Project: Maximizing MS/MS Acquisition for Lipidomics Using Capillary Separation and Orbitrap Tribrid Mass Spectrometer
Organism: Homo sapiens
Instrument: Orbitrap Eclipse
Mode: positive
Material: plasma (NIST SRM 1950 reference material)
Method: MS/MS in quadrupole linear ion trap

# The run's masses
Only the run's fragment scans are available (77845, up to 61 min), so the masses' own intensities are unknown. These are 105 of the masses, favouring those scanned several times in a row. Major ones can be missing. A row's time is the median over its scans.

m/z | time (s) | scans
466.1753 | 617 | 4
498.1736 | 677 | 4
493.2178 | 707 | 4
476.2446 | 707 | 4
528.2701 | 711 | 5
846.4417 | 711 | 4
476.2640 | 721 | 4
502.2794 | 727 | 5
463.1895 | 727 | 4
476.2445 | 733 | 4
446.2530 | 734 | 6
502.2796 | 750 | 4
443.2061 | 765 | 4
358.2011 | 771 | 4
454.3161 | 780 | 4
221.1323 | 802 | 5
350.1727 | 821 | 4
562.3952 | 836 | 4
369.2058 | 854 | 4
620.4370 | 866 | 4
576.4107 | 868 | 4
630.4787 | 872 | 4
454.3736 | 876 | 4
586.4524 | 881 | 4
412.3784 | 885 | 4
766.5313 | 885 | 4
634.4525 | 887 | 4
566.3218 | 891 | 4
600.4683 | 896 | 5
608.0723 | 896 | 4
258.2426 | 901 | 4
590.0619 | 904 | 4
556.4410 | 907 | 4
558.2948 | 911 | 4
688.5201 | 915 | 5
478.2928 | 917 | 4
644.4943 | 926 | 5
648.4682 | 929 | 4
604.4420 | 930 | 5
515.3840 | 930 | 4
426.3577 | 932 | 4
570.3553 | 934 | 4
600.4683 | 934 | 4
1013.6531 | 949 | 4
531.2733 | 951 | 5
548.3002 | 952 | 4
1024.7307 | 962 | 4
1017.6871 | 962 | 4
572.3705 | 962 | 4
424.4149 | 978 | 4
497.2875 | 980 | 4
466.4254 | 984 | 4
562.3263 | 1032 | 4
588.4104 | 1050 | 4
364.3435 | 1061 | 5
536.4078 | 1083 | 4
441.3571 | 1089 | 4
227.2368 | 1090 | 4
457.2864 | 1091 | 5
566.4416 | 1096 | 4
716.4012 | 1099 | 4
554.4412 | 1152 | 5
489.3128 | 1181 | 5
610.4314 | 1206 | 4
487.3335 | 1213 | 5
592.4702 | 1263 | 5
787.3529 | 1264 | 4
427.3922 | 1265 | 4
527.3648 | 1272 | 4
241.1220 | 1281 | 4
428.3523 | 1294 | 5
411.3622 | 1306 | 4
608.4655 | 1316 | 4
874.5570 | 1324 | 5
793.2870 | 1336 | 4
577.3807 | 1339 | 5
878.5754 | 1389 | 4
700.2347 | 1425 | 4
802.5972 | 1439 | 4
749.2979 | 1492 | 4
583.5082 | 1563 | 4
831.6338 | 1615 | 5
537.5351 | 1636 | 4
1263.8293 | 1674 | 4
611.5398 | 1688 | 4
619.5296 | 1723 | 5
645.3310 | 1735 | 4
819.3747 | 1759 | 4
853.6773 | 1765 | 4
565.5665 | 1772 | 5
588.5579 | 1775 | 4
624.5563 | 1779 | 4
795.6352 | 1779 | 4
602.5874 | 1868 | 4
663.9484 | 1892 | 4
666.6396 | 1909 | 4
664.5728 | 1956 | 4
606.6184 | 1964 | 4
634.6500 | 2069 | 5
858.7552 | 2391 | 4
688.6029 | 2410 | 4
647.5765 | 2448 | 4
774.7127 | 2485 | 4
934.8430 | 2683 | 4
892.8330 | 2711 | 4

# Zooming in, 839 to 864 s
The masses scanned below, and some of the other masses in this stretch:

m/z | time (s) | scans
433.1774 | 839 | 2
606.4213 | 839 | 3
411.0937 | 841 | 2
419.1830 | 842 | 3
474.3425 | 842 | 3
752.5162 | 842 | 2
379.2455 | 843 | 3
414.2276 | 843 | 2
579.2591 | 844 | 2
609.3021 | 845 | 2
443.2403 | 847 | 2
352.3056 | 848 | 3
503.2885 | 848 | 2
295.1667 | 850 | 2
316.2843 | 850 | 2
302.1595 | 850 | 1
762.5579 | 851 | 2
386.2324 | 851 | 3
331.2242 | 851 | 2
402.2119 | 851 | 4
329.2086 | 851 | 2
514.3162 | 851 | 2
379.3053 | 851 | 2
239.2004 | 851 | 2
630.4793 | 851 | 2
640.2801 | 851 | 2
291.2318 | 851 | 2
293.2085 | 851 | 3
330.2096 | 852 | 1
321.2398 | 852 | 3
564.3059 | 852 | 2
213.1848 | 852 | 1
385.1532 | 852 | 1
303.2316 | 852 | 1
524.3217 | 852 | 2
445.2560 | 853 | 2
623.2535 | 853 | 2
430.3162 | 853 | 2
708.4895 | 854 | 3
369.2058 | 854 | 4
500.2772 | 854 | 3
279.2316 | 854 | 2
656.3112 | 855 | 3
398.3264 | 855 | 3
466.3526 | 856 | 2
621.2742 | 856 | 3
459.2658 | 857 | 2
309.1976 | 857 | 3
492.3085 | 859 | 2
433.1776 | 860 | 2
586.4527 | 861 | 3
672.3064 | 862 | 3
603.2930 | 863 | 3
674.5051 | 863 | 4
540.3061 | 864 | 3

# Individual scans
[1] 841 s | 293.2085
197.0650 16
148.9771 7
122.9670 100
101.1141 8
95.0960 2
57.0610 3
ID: Tentative composition C16H30NaO3+. This ion alone may not settle the call. Some main peaks are unassigned, so the spectrum may be mixed.

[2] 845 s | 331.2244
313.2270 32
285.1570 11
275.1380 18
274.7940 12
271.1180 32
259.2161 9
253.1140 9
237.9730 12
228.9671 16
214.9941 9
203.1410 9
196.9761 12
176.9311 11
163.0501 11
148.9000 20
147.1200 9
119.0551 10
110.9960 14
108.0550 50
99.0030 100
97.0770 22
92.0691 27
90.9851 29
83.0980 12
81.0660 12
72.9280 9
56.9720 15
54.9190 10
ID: Tentative composition C19H32NaO3+. This ion alone may not settle the call.

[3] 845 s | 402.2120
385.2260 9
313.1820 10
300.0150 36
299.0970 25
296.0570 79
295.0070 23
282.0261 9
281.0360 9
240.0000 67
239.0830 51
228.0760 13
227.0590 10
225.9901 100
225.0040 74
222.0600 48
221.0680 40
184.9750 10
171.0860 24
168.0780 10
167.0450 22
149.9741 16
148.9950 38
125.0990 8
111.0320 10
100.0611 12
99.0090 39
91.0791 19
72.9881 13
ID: Reads as siloxane background ion. This scan alone may not settle the call.

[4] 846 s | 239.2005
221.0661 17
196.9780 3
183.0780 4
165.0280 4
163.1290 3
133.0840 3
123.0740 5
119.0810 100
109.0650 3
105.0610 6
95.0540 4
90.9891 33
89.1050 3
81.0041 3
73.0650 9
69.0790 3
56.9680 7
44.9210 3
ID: Tentative composition C15H27O2+. Some main peaks are unassigned, so the spectrum may be mixed.

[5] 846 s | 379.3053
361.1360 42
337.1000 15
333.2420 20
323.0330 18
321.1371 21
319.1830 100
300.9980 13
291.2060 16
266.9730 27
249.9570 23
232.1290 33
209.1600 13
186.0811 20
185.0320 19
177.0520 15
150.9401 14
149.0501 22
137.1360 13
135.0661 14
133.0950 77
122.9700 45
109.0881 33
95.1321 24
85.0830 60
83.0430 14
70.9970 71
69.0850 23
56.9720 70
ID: Not annotated.

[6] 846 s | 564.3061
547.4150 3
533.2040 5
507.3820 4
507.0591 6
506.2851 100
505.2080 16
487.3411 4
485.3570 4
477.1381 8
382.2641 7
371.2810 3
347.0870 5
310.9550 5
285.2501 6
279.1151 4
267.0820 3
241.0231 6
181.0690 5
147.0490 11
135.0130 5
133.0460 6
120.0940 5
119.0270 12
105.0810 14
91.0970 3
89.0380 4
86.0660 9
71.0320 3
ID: Ion formula C28H48NNaO7P+; adduct and structure open. This scan alone may not settle the call. Some main peaks are unassigned, so the spectrum may be mixed.

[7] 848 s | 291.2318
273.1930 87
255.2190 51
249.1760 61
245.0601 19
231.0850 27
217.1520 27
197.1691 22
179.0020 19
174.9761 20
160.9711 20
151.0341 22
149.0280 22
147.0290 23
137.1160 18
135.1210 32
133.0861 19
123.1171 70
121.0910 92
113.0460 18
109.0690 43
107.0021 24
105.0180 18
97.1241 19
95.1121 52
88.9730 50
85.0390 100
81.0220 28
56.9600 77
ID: Tentative composition C19H31O2+. Some main peaks are unassigned, so the spectrum may be mixed.

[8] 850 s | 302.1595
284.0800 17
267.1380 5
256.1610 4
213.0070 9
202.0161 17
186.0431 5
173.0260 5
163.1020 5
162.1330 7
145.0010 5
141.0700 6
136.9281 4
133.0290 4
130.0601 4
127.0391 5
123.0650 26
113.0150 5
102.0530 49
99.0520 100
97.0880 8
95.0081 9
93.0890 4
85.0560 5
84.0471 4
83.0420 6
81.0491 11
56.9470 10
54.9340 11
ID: Ion formula C14H24NO6+; adduct and structure open. This scan alone may not settle the call.

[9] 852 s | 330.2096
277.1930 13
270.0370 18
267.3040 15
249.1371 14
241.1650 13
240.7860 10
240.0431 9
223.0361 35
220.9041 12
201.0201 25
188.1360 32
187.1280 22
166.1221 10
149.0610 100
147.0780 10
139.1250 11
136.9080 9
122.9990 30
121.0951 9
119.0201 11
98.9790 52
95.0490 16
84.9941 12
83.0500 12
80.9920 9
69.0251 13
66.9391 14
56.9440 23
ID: No annotation.

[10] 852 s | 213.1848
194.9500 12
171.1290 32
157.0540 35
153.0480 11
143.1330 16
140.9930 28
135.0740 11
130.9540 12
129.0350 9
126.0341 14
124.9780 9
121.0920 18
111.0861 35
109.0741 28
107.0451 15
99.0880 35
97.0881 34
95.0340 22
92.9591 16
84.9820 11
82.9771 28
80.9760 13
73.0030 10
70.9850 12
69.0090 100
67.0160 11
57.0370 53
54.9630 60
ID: Tentative composition C13H25O2+. This scan alone may not settle the call. Some main peaks are unassigned, so the spectrum may be mixed.

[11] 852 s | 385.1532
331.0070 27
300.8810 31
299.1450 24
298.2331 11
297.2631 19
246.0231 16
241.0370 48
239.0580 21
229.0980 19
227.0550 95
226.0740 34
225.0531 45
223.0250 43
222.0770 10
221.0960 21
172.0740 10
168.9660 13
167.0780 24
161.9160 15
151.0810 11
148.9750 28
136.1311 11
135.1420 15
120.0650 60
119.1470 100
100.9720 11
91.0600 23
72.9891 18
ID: Unknown.

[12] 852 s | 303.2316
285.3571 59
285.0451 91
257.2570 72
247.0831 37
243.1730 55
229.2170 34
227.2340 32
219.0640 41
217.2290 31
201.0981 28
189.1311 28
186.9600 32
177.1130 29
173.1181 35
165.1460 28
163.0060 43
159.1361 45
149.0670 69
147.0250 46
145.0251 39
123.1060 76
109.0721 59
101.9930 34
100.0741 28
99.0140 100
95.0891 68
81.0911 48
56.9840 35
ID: Tentative composition C20H31O2+. Some main peaks are unassigned, so the spectrum may be mixed.

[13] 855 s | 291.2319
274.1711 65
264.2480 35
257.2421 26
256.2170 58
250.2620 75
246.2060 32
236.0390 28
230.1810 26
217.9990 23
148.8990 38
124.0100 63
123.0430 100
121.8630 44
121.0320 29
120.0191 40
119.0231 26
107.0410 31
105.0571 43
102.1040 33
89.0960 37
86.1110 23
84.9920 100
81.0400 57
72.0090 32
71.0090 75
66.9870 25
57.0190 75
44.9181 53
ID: Not annotated.

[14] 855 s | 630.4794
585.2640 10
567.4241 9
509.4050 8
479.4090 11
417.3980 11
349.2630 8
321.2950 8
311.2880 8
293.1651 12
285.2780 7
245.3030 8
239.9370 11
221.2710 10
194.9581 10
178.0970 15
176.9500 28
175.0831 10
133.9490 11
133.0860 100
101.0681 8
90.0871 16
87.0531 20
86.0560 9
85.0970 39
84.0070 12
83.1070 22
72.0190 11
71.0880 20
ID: Ion formula C31H68NO11+; adduct and structure open. This scan alone may not settle the call. Some main peaks are unassigned, so the spectrum may be mixed.

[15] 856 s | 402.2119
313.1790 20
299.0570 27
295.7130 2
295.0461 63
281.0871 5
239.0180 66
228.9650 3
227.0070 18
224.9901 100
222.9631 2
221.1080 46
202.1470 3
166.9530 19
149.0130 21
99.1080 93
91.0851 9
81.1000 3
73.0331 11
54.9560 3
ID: Reads as siloxane background ion. This scan alone may not settle the call.

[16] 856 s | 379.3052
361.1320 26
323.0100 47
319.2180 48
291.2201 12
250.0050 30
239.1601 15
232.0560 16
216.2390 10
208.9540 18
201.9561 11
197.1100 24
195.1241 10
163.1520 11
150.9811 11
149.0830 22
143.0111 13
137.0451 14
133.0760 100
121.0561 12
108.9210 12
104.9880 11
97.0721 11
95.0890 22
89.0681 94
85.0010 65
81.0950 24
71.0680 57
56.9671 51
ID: No annotation.

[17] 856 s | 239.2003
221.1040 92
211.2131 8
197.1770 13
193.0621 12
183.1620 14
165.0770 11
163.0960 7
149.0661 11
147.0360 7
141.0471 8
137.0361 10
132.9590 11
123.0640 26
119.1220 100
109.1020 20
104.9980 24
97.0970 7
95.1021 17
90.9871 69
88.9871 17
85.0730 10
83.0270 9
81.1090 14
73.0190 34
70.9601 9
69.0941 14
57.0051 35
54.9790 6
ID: No annotation.

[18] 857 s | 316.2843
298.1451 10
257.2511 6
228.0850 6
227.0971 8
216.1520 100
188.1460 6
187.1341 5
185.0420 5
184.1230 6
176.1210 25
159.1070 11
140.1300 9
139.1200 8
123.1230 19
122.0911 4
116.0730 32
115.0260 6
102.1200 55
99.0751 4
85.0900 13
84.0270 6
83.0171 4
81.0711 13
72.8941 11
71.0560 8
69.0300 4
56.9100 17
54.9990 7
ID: Tentative composition C18H38NO3+. Some main peaks are unassigned, so the spectrum may be mixed.

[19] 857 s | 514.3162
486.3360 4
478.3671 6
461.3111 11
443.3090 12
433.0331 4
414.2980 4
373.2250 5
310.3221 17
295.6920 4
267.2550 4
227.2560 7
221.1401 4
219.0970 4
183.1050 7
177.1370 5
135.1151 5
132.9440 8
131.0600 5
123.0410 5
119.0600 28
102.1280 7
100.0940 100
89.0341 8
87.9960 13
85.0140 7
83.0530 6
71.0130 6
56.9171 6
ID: No confident match or formula.

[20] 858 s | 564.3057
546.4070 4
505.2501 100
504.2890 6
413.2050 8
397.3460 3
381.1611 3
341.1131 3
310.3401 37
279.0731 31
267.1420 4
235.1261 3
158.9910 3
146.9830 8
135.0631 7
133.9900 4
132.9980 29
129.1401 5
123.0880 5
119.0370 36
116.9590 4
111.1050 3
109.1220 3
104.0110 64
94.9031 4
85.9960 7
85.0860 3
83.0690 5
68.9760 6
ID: Ion formula C28H48NNaO7P+; adduct and structure open. This ion alone may not settle the call.

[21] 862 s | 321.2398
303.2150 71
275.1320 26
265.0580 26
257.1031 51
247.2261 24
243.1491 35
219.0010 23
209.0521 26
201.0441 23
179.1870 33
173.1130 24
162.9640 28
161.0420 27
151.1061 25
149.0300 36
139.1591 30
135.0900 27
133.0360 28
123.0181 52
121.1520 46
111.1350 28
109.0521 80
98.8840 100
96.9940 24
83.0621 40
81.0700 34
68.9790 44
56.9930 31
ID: Unassigned.

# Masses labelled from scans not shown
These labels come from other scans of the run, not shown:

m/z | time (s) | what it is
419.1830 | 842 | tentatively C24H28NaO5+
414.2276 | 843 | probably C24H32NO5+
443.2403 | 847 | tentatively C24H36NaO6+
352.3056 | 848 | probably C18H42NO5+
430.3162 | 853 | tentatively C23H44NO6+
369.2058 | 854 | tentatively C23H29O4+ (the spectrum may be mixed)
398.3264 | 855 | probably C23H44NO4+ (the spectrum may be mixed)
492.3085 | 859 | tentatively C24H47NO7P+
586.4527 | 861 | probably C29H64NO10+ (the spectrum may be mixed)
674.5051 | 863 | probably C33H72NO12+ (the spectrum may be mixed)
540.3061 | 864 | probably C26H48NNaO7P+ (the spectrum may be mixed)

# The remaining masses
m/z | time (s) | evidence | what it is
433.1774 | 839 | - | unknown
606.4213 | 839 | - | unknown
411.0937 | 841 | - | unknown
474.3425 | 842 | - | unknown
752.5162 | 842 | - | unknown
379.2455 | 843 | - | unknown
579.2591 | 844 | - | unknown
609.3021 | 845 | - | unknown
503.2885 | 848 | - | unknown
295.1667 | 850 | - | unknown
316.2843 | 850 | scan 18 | tentatively C18H38NO3+ (the spectrum may be mixed)
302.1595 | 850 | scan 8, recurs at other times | probably C14H24NO6+ (perhaps background, or a peak's tail)
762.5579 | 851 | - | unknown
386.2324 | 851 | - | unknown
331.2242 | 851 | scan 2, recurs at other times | tentatively C19H32NaO3+ (perhaps background, or a peak's tail)
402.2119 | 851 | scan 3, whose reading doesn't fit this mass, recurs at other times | unknown (perhaps background, or a peak's tail)
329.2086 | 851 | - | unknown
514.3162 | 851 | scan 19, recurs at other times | unknown (perhaps background, or a peak's tail)
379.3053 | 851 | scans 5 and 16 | unknown
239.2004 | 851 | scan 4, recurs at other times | tentatively C15H27O2+ (the spectrum may be mixed) (perhaps background, or a peak's tail)
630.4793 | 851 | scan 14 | probably C31H68NO11+ (the spectrum may be mixed)
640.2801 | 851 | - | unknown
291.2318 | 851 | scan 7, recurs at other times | tentatively C19H31O2+ (the spectrum may be mixed) (perhaps background, or a peak's tail)
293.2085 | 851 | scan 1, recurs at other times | tentatively C16H30NaO3+ (the spectrum may be mixed) (perhaps background, or a peak's tail)
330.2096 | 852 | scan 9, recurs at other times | unknown (perhaps background, or a peak's tail)
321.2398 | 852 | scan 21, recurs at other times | unknown (perhaps background, or a peak's tail)
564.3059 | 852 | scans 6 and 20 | probably C28H48NNaO7P+ (the spectrum may be mixed)
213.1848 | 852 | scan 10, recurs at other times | tentatively C13H25O2+ (the spectrum may be mixed) (perhaps background, or a peak's tail)
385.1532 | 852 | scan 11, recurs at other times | unknown (perhaps background, or a peak's tail)
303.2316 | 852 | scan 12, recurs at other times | tentatively C20H31O2+ (the spectrum may be mixed) (perhaps background, or a peak's tail)
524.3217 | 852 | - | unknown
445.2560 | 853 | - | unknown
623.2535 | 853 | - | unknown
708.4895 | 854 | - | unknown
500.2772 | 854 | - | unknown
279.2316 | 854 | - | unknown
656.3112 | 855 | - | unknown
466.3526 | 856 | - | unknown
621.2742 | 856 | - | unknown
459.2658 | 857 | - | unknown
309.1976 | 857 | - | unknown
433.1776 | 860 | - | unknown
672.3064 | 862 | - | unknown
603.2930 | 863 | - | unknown